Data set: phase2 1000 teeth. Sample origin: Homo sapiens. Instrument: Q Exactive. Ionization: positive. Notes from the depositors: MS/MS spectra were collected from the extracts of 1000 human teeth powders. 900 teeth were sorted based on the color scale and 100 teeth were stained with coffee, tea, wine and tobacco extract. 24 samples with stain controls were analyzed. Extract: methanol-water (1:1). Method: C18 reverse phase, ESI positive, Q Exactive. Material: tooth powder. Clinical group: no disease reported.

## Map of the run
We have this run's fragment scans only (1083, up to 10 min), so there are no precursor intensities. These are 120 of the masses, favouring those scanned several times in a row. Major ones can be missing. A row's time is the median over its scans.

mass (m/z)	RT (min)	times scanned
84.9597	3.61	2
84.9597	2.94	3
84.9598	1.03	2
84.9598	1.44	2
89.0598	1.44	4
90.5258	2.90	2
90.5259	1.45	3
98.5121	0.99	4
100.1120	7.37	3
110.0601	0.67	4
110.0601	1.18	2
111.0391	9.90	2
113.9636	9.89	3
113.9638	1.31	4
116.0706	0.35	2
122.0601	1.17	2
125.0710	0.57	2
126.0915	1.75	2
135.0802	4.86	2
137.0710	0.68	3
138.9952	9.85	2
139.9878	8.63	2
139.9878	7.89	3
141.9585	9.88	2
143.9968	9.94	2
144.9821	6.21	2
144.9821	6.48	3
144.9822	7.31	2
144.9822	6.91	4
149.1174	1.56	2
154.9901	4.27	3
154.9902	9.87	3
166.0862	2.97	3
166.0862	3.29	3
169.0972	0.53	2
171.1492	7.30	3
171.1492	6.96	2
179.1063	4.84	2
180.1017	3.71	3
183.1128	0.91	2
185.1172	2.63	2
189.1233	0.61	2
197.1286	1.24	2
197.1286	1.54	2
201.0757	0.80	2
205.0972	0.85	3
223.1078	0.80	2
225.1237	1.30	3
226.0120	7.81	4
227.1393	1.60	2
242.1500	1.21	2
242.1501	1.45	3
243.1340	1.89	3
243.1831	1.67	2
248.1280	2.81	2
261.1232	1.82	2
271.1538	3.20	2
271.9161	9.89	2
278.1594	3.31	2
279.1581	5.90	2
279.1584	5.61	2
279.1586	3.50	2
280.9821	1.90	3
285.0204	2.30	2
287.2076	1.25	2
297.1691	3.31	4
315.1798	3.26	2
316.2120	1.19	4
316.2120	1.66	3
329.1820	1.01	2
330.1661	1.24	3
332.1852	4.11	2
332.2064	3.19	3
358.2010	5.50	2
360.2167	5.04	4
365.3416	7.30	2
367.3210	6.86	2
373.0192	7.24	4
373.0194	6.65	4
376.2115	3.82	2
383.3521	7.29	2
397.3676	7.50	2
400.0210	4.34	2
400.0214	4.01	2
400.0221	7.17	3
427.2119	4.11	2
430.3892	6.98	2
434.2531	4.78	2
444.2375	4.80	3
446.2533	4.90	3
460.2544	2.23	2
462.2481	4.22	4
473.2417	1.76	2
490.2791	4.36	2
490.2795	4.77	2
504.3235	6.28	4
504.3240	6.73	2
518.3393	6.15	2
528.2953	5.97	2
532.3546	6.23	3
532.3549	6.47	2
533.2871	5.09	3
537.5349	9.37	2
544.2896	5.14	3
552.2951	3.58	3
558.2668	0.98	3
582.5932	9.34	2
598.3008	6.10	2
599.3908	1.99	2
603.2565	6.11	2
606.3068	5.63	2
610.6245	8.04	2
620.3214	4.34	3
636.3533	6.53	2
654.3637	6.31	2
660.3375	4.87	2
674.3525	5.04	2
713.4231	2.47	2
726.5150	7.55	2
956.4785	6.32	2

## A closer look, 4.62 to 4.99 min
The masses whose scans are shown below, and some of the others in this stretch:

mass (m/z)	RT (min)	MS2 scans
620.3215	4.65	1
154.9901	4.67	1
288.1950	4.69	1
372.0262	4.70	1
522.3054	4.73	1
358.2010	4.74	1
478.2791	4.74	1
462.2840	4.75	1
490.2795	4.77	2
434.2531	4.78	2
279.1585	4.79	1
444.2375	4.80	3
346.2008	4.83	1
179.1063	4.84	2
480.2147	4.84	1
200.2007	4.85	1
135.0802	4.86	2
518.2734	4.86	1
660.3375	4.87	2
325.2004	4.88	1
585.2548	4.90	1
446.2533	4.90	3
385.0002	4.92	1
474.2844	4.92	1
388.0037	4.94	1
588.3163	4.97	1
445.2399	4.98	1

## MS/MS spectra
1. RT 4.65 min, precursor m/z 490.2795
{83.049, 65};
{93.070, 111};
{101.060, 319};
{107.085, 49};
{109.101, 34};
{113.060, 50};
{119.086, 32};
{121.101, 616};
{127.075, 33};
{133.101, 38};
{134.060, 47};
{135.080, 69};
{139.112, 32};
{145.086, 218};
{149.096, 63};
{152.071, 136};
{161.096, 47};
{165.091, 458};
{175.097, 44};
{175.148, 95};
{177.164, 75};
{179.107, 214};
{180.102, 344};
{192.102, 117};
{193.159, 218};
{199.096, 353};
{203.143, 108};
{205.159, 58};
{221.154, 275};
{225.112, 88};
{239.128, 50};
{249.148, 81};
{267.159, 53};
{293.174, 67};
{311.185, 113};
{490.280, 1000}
Ion formula C27H40NO7+; adduct and structure open.
Peaks: 83.049: C5H7O+; 93.070: C7H9+; 101.060: C5H9O2+; 107.085: C8H11+; 109.101: C8H13+; 113.060: C6H9O2+; 119.086: C9H11+; 121.101: C9H13+; 127.075: C7H11O2+; 133.101: C10H13+; 134.060: C8H8NO+; 135.080: C9H11O+; 139.112: C9H15O+; 145.086: C7H13O3+; 149.096: C10H13O+; 152.071: C8H10NO2+; 161.096: C11H13O+; 165.091: C10H13O2+; 175.097: C8H15O4+; 175.148: C13H19+; 177.164: C13H21+; 179.107: C11H15O2+; 180.102: C10H14NO2+; 192.102: C11H14NO2+; 193.159: C13H21O+; 199.096: C10H15O4+; 203.143: C14H19O+; 205.159: C14H21O+; 221.154: C14H21O2+; 225.112: C12H17O4+; 239.128: C13H19O4+; 249.148: C15H21O3+; 267.159: C15H23O4+; 293.174: C17H25O4+; 311.185: C17H27O5+; 490.280: precursor

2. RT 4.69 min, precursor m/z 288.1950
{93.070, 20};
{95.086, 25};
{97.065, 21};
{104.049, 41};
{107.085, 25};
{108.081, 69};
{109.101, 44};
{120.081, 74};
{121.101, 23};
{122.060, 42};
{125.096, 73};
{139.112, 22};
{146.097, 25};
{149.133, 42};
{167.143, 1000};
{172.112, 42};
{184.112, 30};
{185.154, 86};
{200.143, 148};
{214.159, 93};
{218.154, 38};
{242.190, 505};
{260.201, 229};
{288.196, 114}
Ion formula C18H26NO2+; adduct and structure open.
Peaks: 104.049: C7H6N+; 108.081: C7H10N+; 109.101: C8H13+; 120.081: C8H10N+; 122.060: C7H8NO+; 125.096: C8H13O+; 149.133: C11H17+; 167.143: C11H19O+; 172.112: C12H14N+; 185.154: C11H21O2+; 200.143: C14H18N+ loss of C4H8O2; 214.159: C15H20N+ loss of C3H6O2; 242.190: C17H24N+ loss of CH2O2; 260.201: C17H26NO+ loss of CO; 288.196: precursor

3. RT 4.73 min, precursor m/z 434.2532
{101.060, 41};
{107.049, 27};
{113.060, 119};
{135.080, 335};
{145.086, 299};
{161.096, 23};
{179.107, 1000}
Ion C24H36NO6+, likely [M+NH4]+ of C24H32O6; structure open. Likely class: Benzene and substituted derivatives.
Peaks: 101.060: C5H9O2+; 113.060: C6H9O2+; 135.080: C9H11O+; 145.086: C7H13O3+; 179.107: C11H15O2+

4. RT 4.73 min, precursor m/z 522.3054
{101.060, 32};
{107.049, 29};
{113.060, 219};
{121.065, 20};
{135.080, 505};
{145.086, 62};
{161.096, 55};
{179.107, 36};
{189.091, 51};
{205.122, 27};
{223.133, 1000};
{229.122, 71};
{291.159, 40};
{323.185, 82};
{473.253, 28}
Ion C28H44NO8+, likely [M+NH4]+ of C28H40O8; structure open. Likely class: Benzene and substituted derivatives.
Peaks: 113.060: C6H9O2+; 135.080: C9H11O+; 145.086: C7H13O3+; 161.096: C11H13O+; 189.091: C12H13O2+; 223.133: C13H19O3+; 229.122: C15H17O2+; 323.185: C18H27O5+

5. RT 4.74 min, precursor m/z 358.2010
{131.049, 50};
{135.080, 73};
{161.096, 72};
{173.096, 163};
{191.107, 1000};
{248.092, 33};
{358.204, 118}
Ion formula C21H28NO4+; adduct and structure open. Likely class: Benzene and substituted derivatives.
Peaks: 131.049: C9H7O+; 135.080: C9H11O+; 161.096: C11H13O+; 173.096: C12H13O+; 191.107: C12H15O2+; 358.204: precursor

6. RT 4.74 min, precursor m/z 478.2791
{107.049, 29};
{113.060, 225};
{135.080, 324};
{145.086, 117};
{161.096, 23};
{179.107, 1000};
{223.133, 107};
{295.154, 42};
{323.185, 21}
Ion C26H40NO7+, likely [M+NH4]+ of C26H36O7; structure open.
Peaks: 113.060: C6H9O2+; 135.080: C9H11O+; 145.086: C7H13O3+; 179.107: C11H15O2+; 223.133: C13H19O3+; 295.154: C16H23O5+

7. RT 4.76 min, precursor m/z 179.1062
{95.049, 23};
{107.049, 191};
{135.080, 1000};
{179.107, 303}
Ion formula C11H15O2+; adduct and structure open.
Candidates for C11H14O2 [M+H]+, with the chance of each: 3-(4-hydroxyphenyl)-3-methylbutanal, CC(C)(CC=O)c1ccc(O)cc1: 0.21; 2,4,4-trimethyl-1,3-benzodioxine, CC1Oc2ccccc2C(C)(C)O1: 0.03; none of these: 0.76
Peaks: 107.049: C7H7O+ loss of C4H8O; 135.080: C9H11O+ loss of C2H4O; 179.107: precursor

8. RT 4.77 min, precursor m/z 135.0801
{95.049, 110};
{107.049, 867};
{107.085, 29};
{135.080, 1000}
Ion formula C9H11O+; adduct and structure open. Likely class: Phenol ethers.
Peaks: 95.049: C6H7O+ loss of C3H4; 107.049: C7H7O+ loss of C2H4; 135.080: precursor

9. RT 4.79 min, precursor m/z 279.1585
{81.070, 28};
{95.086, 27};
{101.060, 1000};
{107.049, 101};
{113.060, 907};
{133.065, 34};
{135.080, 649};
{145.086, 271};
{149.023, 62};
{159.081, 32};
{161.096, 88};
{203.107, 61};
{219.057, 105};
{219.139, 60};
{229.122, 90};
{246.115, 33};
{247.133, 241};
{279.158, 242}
Tentative composition C16H23O4+.
Peaks: 101.060: C5H9O2+; 107.049: C7H7O+; 113.060: C6H9O2+; 135.080: C9H11O+; 145.086: C7H13O3+; 149.023: C8H5O3+; 161.096: C11H13O+; 203.107: C13H15O2+ loss of C3H8O2; 219.139: C14H19O2+ loss of C2H4O2; 229.122: C15H17O2+; 247.133: C15H19O3+ loss of CH4O; 279.158: precursor

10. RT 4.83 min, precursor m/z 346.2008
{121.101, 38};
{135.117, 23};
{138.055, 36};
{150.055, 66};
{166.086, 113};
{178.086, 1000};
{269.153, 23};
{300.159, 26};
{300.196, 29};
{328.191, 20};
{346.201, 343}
Ion formula C20H28NO4+; adduct and structure open. Likely class: Benzene and substituted derivatives.
Peaks: 150.055: C8H8NO2+; 166.086: C9H12NO2+; 178.086: C10H12NO2+; 346.201: precursor

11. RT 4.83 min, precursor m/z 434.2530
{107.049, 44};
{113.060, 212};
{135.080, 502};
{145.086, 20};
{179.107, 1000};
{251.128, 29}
Ion C24H36NO6+, likely [M+NH4]+ of C24H32O6; structure open. Likely class: Benzene and substituted derivatives.
Peaks: 107.049: C7H7O+; 113.060: C6H9O2+; 135.080: C9H11O+; 179.107: C11H15O2+

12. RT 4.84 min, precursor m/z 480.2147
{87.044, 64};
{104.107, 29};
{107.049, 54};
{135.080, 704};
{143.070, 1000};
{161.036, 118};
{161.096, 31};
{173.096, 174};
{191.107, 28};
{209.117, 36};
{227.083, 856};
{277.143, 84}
Ion C25H35ClNO6+, likely [M+NH4]+ of C25H31ClO6; structure open. Likely class: Benzene and substituted derivatives.
Candidates for C25H31ClO6 [M+NH4]+, with the chance of each: C=C(C)C(=O)OCC(O)COc1ccc(C(C)(C)c2ccc(OCC(O)CCl)cc2)cc1 (in silico): 0.19; CC=CC(=O)OCC(O)COc1ccc(C(C)(C)c2ccc(OCC(O)CCl)cc2)cc1 (in silico): 0.04; none of these: 0.77
Peaks: 87.044: C4H7O2+; 107.049: C7H7O+; 135.080: C9H11O+; 143.070: C7H11O3+; 161.036: C7H10ClO2+; 173.096: C12H13O+; 227.083: C12H16ClO2+; 277.143: C16H21O4+

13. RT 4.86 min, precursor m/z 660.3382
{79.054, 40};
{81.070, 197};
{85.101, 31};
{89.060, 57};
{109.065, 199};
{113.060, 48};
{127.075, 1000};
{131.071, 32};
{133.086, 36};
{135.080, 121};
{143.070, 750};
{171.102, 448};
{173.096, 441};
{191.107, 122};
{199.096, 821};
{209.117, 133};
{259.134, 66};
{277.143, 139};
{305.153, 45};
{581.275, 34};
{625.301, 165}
Formula candidates: C35H50NO11+, score 0.53. Top candidate: [M+NH4]+ of C35H46O11. Under C35H50NO11+: fragments: 625.301 C35H45O10+, 305.153 C21H21O2+, 277.143 C16H21O4+, 259.134 C16H19O3+, 209.117 C12H17O3+, 199.096 C10H15O4+, 191.107 C12H15O2+, 173.096 C12H13O+, 171.102 C9H15O3+, 143.070 C7H11O3+, 135.080 C9H11O+, 127.075 C7H11O2+, 113.060 C6H9O2+, 109.065 C7H9O+, 89.060 C4H9O2+, 81.070 C6H9+. Precursor loses H2O + NH3 to 625.301.

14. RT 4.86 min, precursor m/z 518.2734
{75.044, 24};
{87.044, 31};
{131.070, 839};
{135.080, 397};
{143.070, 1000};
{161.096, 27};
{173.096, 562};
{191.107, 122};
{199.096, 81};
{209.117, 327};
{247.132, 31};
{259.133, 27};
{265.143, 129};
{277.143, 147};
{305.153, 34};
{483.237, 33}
Ion C28H40NO8+, likely [M+NH4]+ of C28H36O8; structure open. Likely class: Benzene and substituted derivatives.
Candidates for C28H36O8 [M+NH4]+, with the chance of each: C=C(C)C(=O)OCC(O)COc1ccc(C(C)(C)c2ccc(OCC(O)COC(=O)CC)cc2)cc1 (in silico): 0.19; C=CC(O)OCC(O)COc1ccc(C(C)(C)c2ccc(OCC(O)COC3OC3C=C)cc2)cc1: 0.04; none of these: 0.77
Peaks: 131.070: C6H11O3+; 135.080: C9H11O+; 143.070: C7H11O3+; 173.096: C12H13O+; 191.107: C12H15O2+; 199.096: C10H15O4+; 209.117: C12H17O3+; 265.143: C15H21O4+; 277.143: C16H21O4+

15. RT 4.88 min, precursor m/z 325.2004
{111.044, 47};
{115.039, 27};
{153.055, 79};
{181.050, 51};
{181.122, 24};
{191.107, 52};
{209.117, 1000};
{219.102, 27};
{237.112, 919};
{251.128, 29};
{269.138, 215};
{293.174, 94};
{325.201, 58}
Tentative composition C18H29O5+.
Peaks: 111.044: C6H7O2+; 153.055: C8H9O3+; 181.050: C9H9O4+; 191.107: C12H15O2+; 209.117: C12H17O3+; 237.112: C13H17O4+ loss of C5H12O; 269.138: C14H21O5+ loss of C4H8; 293.174: C17H25O4+ loss of CH4O; 325.201: precursor

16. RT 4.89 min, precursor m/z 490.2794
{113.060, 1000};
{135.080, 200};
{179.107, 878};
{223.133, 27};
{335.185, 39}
Ion C27H40NO7+, likely [M+NH4]+ of C27H36O7; structure open. Likely class: Benzene and substituted derivatives.
Peaks: 113.060: C6H9O2+; 135.080: C9H11O+; 179.107: C11H15O2+

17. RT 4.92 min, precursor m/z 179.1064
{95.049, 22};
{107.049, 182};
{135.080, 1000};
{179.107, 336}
Ion formula C11H15O2+; adduct and structure open. May be an in-source fragment.
Peaks: 107.049: C7H7O+ loss of C4H8O; 135.080: C9H11O+ loss of C2H4O; 179.107: precursor

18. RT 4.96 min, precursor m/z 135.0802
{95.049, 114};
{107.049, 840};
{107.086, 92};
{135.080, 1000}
Ion formula C9H11O+; adduct and structure open. Likely class: Phenol ethers.
Peaks: 95.049: C6H7O+ loss of C3H4; 107.049: C7H7O+ loss of C2H4; 107.086: C8H11+ loss of CO; 135.080: precursor

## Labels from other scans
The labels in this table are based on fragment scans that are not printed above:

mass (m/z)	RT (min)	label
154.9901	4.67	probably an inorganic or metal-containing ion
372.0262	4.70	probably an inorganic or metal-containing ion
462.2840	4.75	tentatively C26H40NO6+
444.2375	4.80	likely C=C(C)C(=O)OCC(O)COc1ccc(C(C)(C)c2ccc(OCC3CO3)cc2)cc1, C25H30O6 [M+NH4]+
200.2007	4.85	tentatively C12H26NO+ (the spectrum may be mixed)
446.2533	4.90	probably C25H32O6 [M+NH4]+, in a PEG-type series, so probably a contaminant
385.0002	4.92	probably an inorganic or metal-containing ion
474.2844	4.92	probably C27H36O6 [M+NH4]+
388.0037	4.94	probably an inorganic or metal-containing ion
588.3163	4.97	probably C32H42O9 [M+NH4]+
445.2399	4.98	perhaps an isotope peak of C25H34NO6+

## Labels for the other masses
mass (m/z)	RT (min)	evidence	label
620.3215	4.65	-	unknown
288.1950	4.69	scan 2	C18H26NO2+
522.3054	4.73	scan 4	probably C28H40O8 [M+NH4]+
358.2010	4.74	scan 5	C21H28NO4+, in a PEG-type series, so probably a contaminant
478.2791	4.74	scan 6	probably C26H36O7 [M+NH4]+
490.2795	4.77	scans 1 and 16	probably C27H36O7 [M+NH4]+, in a PEG-type series, so probably a contaminant
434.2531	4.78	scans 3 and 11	probably C24H32O6 [M+NH4]+
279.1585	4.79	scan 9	tentatively C16H23O4+
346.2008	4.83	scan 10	C20H28NO4+
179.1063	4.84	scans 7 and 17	C11H15O2+
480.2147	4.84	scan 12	probably C25H31ClO6 [M+NH4]+
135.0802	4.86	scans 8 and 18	C9H11O+
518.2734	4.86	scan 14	probably C28H36O8 [M+NH4]+
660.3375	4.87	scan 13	unknown
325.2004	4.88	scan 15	tentatively C18H29O5+
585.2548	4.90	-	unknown